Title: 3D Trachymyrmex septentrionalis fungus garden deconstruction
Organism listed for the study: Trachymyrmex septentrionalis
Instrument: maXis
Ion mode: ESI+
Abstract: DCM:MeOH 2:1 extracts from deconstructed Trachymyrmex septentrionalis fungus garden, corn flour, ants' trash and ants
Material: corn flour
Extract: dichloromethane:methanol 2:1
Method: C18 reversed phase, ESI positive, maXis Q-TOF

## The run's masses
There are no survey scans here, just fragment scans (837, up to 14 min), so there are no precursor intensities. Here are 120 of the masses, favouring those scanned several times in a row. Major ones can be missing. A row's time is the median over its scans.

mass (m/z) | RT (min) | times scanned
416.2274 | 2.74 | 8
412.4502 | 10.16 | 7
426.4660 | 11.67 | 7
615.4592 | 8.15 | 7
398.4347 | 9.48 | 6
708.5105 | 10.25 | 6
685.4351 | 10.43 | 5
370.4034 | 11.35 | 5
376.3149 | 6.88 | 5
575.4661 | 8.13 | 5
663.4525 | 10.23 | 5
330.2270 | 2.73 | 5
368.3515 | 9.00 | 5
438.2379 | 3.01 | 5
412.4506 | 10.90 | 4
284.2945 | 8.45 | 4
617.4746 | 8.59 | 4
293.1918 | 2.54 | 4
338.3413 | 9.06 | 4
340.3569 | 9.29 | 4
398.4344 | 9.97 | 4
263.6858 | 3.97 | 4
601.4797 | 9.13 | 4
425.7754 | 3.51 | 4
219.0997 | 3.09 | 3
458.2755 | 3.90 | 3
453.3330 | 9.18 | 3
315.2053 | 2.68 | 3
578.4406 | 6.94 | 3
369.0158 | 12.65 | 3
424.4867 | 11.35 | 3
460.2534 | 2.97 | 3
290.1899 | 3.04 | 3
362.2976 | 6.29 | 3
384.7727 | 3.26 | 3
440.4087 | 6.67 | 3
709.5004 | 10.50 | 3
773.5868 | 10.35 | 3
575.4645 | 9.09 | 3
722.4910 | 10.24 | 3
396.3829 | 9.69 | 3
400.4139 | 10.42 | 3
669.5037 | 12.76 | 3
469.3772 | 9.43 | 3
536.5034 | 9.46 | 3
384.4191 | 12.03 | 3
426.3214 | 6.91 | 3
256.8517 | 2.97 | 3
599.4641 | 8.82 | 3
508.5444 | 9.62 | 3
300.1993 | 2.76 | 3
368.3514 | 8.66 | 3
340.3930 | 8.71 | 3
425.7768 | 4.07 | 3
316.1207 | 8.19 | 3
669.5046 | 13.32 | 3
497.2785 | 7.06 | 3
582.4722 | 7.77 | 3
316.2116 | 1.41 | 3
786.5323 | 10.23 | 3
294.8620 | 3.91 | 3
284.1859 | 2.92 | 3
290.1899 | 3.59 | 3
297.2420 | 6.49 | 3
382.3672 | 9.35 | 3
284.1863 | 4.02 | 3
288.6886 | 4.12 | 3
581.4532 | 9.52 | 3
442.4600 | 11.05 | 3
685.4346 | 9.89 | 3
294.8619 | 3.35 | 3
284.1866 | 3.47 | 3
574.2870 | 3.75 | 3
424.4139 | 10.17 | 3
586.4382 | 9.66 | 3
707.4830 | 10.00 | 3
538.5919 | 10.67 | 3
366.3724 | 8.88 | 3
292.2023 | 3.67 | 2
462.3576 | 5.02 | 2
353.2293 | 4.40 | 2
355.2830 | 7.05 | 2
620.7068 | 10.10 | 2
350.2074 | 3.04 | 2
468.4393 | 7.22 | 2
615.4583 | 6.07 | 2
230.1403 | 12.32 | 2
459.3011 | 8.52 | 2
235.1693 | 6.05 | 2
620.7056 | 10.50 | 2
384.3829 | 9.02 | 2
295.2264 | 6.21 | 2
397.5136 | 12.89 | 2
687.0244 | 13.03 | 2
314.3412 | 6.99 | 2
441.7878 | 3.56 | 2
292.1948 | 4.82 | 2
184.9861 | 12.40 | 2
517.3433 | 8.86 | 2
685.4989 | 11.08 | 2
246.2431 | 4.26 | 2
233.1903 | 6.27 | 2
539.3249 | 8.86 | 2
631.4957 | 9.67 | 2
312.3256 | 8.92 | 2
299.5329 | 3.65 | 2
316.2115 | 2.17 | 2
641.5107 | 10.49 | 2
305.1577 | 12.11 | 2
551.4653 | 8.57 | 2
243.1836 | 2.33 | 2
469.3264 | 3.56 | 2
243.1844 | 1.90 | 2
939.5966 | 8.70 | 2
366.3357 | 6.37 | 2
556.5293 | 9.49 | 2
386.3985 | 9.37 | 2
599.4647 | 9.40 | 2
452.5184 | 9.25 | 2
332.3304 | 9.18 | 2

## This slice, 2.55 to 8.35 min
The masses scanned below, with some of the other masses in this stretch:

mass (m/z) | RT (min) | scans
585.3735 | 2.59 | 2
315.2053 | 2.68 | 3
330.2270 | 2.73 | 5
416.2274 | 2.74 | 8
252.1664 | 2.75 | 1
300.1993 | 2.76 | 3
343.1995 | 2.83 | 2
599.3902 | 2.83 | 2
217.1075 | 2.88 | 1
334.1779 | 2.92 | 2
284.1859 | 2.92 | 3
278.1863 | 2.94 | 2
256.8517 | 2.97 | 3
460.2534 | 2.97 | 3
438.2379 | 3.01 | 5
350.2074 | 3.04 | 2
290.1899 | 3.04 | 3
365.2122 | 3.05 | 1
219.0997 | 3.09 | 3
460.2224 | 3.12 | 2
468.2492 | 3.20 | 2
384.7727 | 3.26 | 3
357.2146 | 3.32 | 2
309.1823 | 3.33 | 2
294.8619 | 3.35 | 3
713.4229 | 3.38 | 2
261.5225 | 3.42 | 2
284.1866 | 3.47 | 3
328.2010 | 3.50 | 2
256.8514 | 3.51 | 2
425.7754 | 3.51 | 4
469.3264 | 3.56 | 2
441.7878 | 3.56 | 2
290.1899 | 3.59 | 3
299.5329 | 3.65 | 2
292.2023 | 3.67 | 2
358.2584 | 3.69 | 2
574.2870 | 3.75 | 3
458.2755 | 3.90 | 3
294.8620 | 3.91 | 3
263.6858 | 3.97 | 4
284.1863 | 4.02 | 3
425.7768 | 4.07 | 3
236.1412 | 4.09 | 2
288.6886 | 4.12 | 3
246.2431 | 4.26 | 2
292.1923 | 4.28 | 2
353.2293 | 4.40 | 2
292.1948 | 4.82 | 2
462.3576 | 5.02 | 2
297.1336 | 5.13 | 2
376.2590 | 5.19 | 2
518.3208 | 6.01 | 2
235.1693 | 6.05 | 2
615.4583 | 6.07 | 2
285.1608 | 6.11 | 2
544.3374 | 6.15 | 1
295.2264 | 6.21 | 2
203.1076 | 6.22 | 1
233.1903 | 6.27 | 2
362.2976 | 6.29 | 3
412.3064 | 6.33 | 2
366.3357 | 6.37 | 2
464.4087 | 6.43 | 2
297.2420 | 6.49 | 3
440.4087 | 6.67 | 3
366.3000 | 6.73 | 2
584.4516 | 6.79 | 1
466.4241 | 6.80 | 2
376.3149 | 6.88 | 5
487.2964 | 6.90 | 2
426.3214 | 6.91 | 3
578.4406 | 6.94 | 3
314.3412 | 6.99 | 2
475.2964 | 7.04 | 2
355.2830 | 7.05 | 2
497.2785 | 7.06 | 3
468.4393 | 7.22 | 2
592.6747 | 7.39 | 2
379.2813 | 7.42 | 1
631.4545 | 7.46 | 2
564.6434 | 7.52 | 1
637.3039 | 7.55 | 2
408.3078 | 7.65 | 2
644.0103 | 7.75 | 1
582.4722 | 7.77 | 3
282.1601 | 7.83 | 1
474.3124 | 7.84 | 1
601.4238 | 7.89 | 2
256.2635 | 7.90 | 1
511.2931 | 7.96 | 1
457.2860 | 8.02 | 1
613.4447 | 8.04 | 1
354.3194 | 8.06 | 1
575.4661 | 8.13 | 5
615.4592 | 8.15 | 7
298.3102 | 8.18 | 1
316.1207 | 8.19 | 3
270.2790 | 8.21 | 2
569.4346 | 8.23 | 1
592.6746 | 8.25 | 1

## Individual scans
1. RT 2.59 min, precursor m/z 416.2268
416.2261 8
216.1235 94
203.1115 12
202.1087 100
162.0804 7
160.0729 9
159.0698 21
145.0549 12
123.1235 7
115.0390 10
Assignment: Ion C20H34NO8+, likely [M+H]+ of C20H33NO8; structure open. This scan alone may not settle the call.
Peak assignments:
  115.0390 C5H7O3+
  202.1087 C9H16NO4+
  216.1235 C10H18NO4+
  416.2261 C20H34NO8+ precursor
Candidates for C20H33NO8 [M+H]+, with the chance of each:
  COC(=O)CCC(=O)OCCN1C(C)(C)CC(OC(=O)CCC(=O)O)CC1(C)C (in silico) 16%
  none of these 84%

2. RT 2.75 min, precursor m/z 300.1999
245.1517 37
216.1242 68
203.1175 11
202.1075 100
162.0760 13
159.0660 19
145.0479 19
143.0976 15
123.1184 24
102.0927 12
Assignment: Fragments with one fitting formula: 102.0927 C5H12NO+. Formula: undetermined. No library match.

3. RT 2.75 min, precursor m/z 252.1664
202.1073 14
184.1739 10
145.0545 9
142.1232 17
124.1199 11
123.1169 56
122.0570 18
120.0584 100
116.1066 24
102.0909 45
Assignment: Fragments with one fitting formula: 123.1169 C9H15+. Formula: undetermined. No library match.

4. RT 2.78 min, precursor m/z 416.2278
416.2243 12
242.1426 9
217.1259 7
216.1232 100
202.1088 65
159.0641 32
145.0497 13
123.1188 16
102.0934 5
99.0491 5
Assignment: Ion C20H34NO8+, likely [M+H]+ of C20H33NO8; structure open. This scan alone may not settle the call.
Peak assignments:
  145.0497 C6H9O4+
  202.1088 C9H16NO4+
  216.1232 C10H18NO4+
Candidates for C20H33NO8 [M+H]+, with the chance of each:
  COC(=O)CCC(=O)OC1CC(C)(C)N(CCOC(=O)CCC(=O)O)C(C)(C)C1 (in silico) 17%
  none of these 83%

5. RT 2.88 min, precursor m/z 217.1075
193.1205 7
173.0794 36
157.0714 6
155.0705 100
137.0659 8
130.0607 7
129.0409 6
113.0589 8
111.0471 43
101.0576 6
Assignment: Ion formula probably C10H17O5+. The call may need more than this one scan.
Peak assignments:
  155.0705 C8H11O3+ loss of C2H6O2
Candidates, with the chance of each:
  bis(2-hydroxyethyl) hexanedioate, O=C(CCCCC(=O)OCCO)OCCO as [M+H-H2O]+ 7%
  Lactone G (AA-DEG), O=C1CCCCC(=O)OCCOCCO1 as [M+H]+ 7%
  6-[2-(2-hydroxyethoxy)ethoxy]-6-oxohexanoic acid, O=C(O)CCCCC(=O)OCCOCCO as [M+H-H2O]+ 5%
  none of these 81%

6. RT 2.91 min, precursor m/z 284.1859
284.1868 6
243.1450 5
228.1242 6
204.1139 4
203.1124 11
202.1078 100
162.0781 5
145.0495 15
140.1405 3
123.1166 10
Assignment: Ion formula probably C15H26NO4+. This scan alone may not settle the call.
Peak assignments:
  123.1166 C9H15+ loss of C6H11NO4
  145.0495 C6H9O4+ loss of C9H17N
  202.1078 C9H16NO4+ loss of C6H10
  228.1242 C11H18NO4+ loss of C4H8
  284.1868 C15H26NO4+ precursor

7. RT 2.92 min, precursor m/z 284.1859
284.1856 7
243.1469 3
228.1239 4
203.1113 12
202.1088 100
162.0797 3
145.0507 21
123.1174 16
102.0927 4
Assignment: Ion formula probably C15H26NO4+. This scan alone may not settle the call.
Peak assignments:
  102.0927 C5H12NO+ loss of C10H14O3
  123.1174 C9H15+ loss of C6H11NO4
  145.0507 C6H9O4+ loss of C9H17N
  202.1088 C9H16NO4+ loss of C6H10
  228.1239 C11H18NO4+ loss of C4H8
  284.1856 C15H26NO4+ precursor

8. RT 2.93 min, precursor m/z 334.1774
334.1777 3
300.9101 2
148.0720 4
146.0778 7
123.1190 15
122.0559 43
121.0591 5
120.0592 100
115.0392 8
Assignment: Ion formula probably C16H29ClNO4+. This scan alone may not settle the call. Some main peaks are unassigned, so the spectrum may be mixed.

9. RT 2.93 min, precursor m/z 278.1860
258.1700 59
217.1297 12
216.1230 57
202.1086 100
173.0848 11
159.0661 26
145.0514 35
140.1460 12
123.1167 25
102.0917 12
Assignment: Fragments with one fitting formula: 123.1167 C9H15+. Formula: undetermined. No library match.

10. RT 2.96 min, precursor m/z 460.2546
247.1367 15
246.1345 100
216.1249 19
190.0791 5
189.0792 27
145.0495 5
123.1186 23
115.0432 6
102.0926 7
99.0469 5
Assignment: Ion C22H38NO9+, likely [M+H]+ of C22H37NO9; structure open.
Peak assignments:
  102.0926 C5H12NO+
  145.0495 C6H9O4+
  189.0792 C11H11NO2+•
  216.1249 C10H18NO4+
  246.1345 C11H20NO5+
Candidates for C22H37NO9 [M+H]+, with the chance of each:
  COC(=O)CCC(=O)OC1CC(C)(C)N(CCOC(=O)CCC(=O)OCCO)C(C)(C)C1 (in silico) 20%
  none of these 80%

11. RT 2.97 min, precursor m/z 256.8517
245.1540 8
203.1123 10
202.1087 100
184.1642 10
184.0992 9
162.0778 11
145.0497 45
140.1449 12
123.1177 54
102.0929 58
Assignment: Formula: undetermined. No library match.

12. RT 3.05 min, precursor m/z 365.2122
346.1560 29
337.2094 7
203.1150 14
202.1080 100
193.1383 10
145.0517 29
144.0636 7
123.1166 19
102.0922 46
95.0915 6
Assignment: Fragments with one fitting formula: 123.1166 C9H15+, 102.0922 C5H12NO+. Formula: undetermined. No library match.

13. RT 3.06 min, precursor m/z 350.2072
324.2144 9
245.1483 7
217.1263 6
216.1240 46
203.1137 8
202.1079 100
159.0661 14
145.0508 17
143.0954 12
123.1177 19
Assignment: Fragments with one fitting formula: 123.1177 C9H15+. Formula candidates: C18H28N3O4+ 0.36. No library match.

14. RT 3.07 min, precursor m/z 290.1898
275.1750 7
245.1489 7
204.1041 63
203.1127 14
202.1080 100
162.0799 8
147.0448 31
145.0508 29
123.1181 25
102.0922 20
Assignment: Fragments with one fitting formula: 123.1181 C9H15+, 102.0922 C5H12NO+. Formula: undetermined. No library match.

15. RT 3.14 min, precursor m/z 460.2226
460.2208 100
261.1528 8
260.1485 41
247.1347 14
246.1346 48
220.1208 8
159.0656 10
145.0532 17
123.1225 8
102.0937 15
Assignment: [M+Na]+ of C25H31N3O4; best candidate, uncertain: Dicoumaroyl Spermidine, O=C(C=Cc1ccc(O)cc1)NCCCCNCCCNC(=O)C=Cc1ccc(O)cc1. Another ion of the same compound would help confirm this.
Peak assignments:
  145.0532 C9H7NO+•
  159.0656 C7H11O4+
  220.1208 C12H16N2O2+•
  246.1346 C12H19N2NaO2+•
  247.1347 C15H19O3+
  460.2208 C25H31N3NaO4+ precursor

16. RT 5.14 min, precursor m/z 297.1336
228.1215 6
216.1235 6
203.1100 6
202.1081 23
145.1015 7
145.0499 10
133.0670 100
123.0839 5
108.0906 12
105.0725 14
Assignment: The ion is C15H21O6+. This scan alone may not settle the call. Some main peaks are unassigned, so the spectrum may be mixed.

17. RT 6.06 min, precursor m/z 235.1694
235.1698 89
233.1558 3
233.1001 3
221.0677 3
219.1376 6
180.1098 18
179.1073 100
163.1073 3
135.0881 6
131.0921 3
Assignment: [M+H]+ of C15H22O2; best candidate, uncertain: 3,5-Ditert-butyl-4-hydroxybenzaldehyde, CC(C)(C)c1cc(C=O)cc(C(C)(C)C)c1O. This scan alone may not settle the call.
Peak assignments:
  179.1073 C11H15O2+ loss of C4H8
  219.1376 C14H19O2+ loss of CH4
  235.1698 C15H23O2+ precursor
Candidates for C15H22O2 [M+H]+, with the chance of each:
  3,5-Ditert-butyl-4-hydroxybenzaldehyde, CC(C)(C)c1cc(C=O)cc(C(C)(C)C)c1O 68%
  3,5-Di-tert-butylsalicylaldehyde, CC(C)(C)c1cc(C=O)c(O)c(C(C)(C)C)c1 14%
  3,5-Di-tert-butylbenzoic acid, CC(C)(C)c1cc(C(=O)O)cc(C(C)(C)C)c1 4%
  none of these 14%

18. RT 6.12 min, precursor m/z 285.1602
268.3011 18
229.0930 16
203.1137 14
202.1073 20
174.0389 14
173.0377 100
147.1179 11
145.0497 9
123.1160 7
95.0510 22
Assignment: Ion C15H26O3P+, likely [M+H]+ of C15H25O3P; structure open. Class: Benzene and substituted derivatives. This scan alone may not settle the call.
Peak assignments:
  147.1179 C11H15+ loss of C4H11O3P
  173.0377 C7H10O3P+ loss of C8H16

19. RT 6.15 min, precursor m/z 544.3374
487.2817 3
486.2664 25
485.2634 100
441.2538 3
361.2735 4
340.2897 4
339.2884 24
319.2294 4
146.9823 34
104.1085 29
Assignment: Ion C26H52NNaO7P+, likely [M+Na]+ of C26H52NO7P; structure open. Class: Glycerophospholipids.
Peak assignments:
  104.1085 C5H14NO+
  146.9823 C2H5NaO4P+
  485.2634 C23H43NaO7P+ loss of C3H9N

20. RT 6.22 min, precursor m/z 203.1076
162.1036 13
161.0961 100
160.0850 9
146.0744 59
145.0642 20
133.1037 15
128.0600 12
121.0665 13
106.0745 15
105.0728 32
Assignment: Ion formula probably C13H15O2+. The call may need more than this one scan. Some main peaks are unassigned, so the spectrum may be mixed.

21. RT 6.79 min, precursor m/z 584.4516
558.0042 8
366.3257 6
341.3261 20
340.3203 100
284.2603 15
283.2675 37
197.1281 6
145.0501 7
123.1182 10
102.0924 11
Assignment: Ion formula probably C33H62NO7+.
Peak assignments:
  102.0924 C5H12NO+
  123.1182 C9H15+
  145.0501 C6H9O4+
  284.2603 C17H34NO2+
  340.3203 C21H42NO2+

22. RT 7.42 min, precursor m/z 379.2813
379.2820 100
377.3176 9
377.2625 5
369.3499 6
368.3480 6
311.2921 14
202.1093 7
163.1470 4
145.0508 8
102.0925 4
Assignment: Ion formula probably C21H40NaO4+. Another ion of the same compound would help confirm this.

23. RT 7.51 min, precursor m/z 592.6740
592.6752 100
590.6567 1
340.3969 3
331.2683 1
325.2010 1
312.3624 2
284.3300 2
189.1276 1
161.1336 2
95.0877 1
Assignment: Ion formula probably C41H86N+.

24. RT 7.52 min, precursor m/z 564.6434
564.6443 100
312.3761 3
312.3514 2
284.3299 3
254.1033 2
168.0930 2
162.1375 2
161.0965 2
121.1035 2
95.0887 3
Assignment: Ion formula probably C39H82N+.

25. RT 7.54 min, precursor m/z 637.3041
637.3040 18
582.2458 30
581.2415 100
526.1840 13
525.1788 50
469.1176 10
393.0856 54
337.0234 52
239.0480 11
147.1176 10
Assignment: Ion formula probably C33H51O8P2+.
Peak assignments:
  147.1176 C11H15+
  239.0480 C11H12O4P+
  393.0856 C15H23O8P2+
  469.1176 C21H27O8P2+ loss of C12H24
  525.1788 C25H35O8P2+ loss of C8H16
  581.2415 C29H43O8P2+ loss of C4H8
  637.3040 C33H51O8P2+ precursor
Candidates for C33H50O8P2 [M+H]+, with the chance of each:
  CC(C)(C)c1ccc(OP2(=O)OCC3(CO2)COP(=O)(Oc2ccc(C(C)(C)C)cc2C(C)(C)C)OC3)c(C(C)(C)C)c1 47%
  none of these 53%

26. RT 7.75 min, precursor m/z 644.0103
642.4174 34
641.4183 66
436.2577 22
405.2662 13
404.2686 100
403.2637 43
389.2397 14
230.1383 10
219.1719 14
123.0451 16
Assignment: Fragments with one fitting formula: 123.0451 C7H7O2+. Formula: undetermined. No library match.

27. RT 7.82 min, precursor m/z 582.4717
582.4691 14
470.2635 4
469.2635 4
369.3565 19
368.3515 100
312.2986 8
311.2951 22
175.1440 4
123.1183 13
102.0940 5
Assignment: The ion is C34H64NO6+. This scan alone may not settle the call.
Peak assignments:
  123.1183 C9H15+
  311.2951 C20H39O2+
  368.3515 C23H46NO2+
  582.4691 C34H64NO6+ precursor

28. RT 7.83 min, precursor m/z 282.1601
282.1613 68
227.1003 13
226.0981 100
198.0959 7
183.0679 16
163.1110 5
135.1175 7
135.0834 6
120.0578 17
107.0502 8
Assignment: [M+H]+ of C17H19N3O; best candidate, uncertain: 2-(benzotriazol-2-yl)-6-tert-butyl-4-methylphenol, Cc1cc(-n2nc3ccccc3n2)c(O)c(C(C)(C)C)c1. Class: Azoles.
Peak assignments:
  107.0502 C7H7O+ loss of C10H13N3
  120.0578 C8H8O+•
  135.1175 C10H15+ loss of C7H5N3O
  183.0679 C12H9NO+•
  226.0981 C13H12N3O+ loss of C4H8
  282.1613 C17H20N3O+ precursor
Candidates for C17H19N3O [M+H]+, with the chance of each:
  2-(benzotriazol-2-yl)-6-tert-butyl-4-methylphenol, Cc1cc(-n2nc3ccccc3n2)c(O)c(C(C)(C)C)c1 52%
  2-(benzotriazol-2-yl)-6-tert-butyl-3-methylphenol, Cc1ccc(C(C)(C)C)c(O)c1-n1nc2ccccc2n1 5%
  2-(benzotriazol-2-yl)-4-tert-butyl-6-methylphenol, Cc1cc(C(C)(C)C)cc(-n2nc3ccccc3n2)c1O 3%
  2-(benzotriazol-2-yl)-5-tert-butyl-4-methylphenol, Cc1cc(-n2nc3ccccc3n2)c(O)cc1C(C)(C)C 3%
  none of these 37%

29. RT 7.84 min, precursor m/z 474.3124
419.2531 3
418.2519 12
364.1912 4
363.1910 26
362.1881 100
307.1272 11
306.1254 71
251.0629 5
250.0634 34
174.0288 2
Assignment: Ion formula probably C28H45NO3P+. Class: Benzene and substituted derivatives.
Peak assignments:
  250.0634 C12H13NO3P+
  306.1254 C16H21NO3P+ loss of C12H24
  362.1881 C20H29NO3P+ loss of C8H16
  418.2519 C24H37NO3P+ loss of C4H8
Candidates for C28H44NO3P [M+H]+, with the chance of each:
  CC(C)(C)c1ccc(OP(N)(=O)Oc2ccc(C(C)(C)C)cc2C(C)(C)C)c(C(C)(C)C)c1 (in silico) 18%
  none of these 82%

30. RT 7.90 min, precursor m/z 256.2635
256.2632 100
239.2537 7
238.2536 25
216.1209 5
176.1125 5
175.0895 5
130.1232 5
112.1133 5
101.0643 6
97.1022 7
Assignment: The ion is C16H34NO+.

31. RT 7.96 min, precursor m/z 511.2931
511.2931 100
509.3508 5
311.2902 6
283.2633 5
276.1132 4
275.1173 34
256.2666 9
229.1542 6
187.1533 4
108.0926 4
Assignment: The ion is C29H45NaO4P+. Another ion of the same compound would help confirm this.

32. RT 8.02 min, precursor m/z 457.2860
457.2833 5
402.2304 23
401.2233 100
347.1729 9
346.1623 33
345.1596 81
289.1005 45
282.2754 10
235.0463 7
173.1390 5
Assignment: Ion formula probably C28H42O3P+. This scan alone may not settle the call.

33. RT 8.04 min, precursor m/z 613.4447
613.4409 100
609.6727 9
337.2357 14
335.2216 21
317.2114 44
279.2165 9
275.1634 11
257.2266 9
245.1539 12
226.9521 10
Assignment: Formula: undetermined. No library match.

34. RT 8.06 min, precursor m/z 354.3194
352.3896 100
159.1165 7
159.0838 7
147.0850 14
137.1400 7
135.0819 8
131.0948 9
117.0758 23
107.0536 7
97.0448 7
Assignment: Fragments with one fitting formula: 135.0819 C9H11O+. Formula: undetermined. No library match.

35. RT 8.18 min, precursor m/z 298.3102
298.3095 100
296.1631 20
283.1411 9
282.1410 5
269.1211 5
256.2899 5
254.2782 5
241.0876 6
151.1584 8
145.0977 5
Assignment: The ion is C19H40NO+.

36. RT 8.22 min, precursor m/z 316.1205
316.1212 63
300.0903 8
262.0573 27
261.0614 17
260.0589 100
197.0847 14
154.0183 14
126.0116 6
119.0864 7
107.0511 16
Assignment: Likely Bumetrizole, Cc1cc(-n2nc3ccc(Cl)cc3n2)c(O)c(C(C)(C)C)c1 (C17H18ClN3O, [M+H]+). Class: Azoles.
Peak assignments:
  119.0864 C9H11+ loss of C8H8ClN3O
  126.0116 C6H5ClN+ loss of C11H14N2O
  154.0183 C8H7ClO+•
  197.0847 C10H14ClN2+ loss of C7H5NO
  260.0589 C13H11ClN3O+ from *c1cc(C)cc(-n2nc3ccc(Cl)cc3n2)c1O
  300.0903 C16H15ClN3O+ loss of CH4
  316.1212 C17H19ClN3O+ precursor
Candidates for C17H18ClN3O [M+H]+, with the chance of each:
  Bumetrizole, Cc1cc(-n2nc3ccc(Cl)cc3n2)c(O)c(C(C)(C)C)c1 89%
  none of these 11%

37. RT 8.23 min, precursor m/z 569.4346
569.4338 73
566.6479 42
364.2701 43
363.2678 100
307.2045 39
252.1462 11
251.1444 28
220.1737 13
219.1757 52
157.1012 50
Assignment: Fragments with one fitting formula: 157.1012 C12H13+. Formula: undetermined. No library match.

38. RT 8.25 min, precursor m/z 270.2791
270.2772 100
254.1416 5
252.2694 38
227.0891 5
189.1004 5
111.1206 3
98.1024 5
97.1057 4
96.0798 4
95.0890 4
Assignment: Precursor loses H2O to 252.2694. Formula candidates: C17H36NO+ 0.35. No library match.

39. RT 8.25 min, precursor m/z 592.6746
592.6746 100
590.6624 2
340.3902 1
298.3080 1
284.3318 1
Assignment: The ion is C41H86N+.

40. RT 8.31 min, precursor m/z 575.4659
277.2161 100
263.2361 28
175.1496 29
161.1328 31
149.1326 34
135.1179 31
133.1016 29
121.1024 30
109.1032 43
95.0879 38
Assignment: Ion formula probably C36H63O5+. This scan alone may not settle the call.
Peak assignments:
  121.1024 C9H13+
  133.1016 C10H13+
  135.1179 C10H15+
  149.1326 C11H17+
  161.1328 C12H17+
  175.1496 C13H19+
  263.2361 C18H31O+
  277.2161 C18H29O2+

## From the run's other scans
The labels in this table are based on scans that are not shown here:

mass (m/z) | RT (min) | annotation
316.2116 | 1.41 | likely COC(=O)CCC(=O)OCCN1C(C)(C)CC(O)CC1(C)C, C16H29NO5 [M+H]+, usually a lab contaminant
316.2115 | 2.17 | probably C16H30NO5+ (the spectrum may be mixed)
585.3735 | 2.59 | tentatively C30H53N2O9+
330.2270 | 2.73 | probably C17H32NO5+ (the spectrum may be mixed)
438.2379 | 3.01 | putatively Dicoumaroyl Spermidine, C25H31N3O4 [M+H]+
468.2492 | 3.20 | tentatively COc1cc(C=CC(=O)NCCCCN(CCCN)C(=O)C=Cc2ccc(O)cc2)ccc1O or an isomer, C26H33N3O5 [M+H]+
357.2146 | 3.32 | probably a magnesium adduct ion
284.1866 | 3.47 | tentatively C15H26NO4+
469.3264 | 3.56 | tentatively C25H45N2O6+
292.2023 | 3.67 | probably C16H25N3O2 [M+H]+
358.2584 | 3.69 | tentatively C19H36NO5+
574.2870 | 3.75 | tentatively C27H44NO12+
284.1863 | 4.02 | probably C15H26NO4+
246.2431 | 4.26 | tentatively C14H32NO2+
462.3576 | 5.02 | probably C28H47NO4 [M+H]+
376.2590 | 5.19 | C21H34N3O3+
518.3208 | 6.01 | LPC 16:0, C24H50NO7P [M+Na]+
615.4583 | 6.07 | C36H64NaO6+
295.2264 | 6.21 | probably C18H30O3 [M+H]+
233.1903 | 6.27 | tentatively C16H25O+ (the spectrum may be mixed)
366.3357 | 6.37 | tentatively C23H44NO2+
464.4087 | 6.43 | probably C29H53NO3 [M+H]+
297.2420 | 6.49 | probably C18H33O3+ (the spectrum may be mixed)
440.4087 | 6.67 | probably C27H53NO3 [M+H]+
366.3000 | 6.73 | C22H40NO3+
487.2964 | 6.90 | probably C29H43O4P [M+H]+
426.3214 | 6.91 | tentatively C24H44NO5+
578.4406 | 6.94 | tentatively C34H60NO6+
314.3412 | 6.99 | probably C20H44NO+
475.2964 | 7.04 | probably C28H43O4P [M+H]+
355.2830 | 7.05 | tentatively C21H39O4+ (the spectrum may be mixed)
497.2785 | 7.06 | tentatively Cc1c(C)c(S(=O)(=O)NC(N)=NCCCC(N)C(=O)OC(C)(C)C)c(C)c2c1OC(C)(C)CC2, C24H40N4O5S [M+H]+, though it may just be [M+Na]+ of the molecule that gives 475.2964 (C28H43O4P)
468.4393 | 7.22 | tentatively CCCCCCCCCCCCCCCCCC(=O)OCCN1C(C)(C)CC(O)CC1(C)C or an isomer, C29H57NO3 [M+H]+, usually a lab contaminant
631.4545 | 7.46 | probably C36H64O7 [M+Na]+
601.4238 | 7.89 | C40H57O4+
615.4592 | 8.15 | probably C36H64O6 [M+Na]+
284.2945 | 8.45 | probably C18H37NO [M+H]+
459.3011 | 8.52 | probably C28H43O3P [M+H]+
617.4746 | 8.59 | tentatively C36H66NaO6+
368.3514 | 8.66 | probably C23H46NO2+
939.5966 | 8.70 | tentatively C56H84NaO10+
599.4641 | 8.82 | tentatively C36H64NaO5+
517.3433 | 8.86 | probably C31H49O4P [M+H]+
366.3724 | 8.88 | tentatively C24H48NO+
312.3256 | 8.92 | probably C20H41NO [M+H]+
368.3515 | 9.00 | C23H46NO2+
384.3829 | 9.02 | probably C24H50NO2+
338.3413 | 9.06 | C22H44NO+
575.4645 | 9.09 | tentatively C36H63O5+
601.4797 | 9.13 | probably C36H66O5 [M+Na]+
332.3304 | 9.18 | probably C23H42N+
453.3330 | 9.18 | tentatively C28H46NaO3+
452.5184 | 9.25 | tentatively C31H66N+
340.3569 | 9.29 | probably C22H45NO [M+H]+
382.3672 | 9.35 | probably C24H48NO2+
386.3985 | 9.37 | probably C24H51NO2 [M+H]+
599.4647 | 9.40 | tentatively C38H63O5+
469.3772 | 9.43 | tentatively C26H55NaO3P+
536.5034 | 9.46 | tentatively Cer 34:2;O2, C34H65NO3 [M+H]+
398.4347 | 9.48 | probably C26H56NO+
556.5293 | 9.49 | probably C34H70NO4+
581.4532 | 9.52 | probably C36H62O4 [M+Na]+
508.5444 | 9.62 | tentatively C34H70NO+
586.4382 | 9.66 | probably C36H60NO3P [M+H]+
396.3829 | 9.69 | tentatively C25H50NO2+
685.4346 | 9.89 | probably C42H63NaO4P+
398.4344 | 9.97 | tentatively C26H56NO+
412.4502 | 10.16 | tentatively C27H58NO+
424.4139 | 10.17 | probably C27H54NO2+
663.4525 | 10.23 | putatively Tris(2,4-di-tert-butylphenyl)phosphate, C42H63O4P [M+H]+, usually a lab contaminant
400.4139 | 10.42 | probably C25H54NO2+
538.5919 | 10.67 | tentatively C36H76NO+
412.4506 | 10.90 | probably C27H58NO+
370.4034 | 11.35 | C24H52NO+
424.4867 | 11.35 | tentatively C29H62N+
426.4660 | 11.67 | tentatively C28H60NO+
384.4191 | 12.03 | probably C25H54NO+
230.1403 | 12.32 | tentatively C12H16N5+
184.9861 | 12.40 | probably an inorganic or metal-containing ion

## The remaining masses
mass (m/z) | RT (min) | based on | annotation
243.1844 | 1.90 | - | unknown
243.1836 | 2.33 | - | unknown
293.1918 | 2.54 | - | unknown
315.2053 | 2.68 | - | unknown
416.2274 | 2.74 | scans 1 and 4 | probably C20H33NO8 [M+H]+
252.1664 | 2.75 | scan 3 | unknown
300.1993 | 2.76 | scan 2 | unknown
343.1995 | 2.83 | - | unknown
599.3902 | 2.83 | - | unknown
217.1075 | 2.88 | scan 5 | tentatively C10H17O5+
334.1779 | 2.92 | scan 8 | tentatively C16H29ClNO4+ (the spectrum may be mixed)
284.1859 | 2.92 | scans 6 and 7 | tentatively C15H26NO4+
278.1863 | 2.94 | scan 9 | unknown
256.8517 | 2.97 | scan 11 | unknown
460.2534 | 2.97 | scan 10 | probably C22H37NO9 [M+H]+
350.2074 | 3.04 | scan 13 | unknown
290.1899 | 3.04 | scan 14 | unknown
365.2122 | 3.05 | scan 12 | unknown
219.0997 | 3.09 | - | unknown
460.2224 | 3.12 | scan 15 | tentatively Dicoumaroyl Spermidine, C25H31N3O4 [M+Na]+
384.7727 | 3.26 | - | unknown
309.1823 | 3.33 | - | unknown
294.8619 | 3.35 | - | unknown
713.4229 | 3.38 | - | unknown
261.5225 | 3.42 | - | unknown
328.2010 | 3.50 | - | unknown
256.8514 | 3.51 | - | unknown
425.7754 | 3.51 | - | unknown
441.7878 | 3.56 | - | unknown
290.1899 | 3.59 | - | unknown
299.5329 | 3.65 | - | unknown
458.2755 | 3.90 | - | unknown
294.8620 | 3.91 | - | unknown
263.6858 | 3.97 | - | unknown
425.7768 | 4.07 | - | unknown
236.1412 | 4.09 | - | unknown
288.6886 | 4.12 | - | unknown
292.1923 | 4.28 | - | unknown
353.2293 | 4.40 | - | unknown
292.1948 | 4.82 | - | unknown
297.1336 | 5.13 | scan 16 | probably C15H21O6+ (the spectrum may be mixed)
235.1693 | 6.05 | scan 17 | tentatively 3,5-Ditert-butyl-4-hydroxybenzaldehyde, C15H22O2 [M+H]+, usually a lab contaminant
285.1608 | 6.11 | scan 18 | probably C15H25O3P [M+H]+
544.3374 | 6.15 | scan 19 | probably C26H52NO7P [M+Na]+
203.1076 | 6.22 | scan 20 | tentatively C13H15O2+ (the spectrum may be mixed)
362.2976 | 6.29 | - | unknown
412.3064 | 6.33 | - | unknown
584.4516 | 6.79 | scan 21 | tentatively C33H62NO7+
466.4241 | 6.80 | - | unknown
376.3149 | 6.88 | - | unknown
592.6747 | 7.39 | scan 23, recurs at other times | tentatively C41H86N+ (perhaps background, or a peak's tail)
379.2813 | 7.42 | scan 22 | tentatively C21H40NaO4+
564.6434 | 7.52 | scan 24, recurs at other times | tentatively C39H82N+ (perhaps background, or a peak's tail)
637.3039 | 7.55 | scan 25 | tentatively C33H51O8P2+
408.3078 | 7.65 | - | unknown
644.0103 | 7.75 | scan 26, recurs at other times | unknown (perhaps background, or a peak's tail)
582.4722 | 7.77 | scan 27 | probably C34H64NO6+
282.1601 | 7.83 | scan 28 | tentatively 2-(benzotriazol-2-yl)-6-tert-butyl-4-methylphenol, C17H19N3O [M+H]+, usually a lab contaminant
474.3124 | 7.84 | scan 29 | tentatively C28H45NO3P+
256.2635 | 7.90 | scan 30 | probably C16H34NO+
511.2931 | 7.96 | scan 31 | probably C29H45NaO4P+
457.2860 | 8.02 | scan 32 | tentatively C28H42O3P+
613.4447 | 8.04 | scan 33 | unknown
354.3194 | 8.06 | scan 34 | unknown
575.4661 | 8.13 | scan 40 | tentatively C36H63O5+
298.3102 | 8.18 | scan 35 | probably C19H40NO+
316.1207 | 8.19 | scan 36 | likely Bumetrizole, C17H18ClN3O [M+H]+, usually a lab contaminant
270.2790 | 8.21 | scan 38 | unknown
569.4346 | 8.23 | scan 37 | unknown
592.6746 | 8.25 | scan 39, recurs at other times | probably C41H86N+ (perhaps background, or a peak's tail)
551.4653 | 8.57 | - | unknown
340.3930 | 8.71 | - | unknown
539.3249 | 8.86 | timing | probably [M+Na]+ of the molecule that gives 517.3433 (C31H49O4P)
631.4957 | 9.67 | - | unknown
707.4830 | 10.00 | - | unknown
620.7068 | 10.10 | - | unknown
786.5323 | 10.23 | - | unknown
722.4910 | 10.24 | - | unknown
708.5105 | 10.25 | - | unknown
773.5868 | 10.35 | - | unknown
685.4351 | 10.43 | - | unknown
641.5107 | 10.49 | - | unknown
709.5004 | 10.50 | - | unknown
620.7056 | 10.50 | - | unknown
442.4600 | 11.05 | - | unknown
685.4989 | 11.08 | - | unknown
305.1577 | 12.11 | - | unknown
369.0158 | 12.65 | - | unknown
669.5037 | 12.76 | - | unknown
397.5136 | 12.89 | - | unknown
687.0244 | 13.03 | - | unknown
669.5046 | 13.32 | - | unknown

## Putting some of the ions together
- At 8.86 min, 2 masses probably come from one molecule, C31H49O4P: 517.3433 [M+H]+ and 539.3249 [M+Na]+.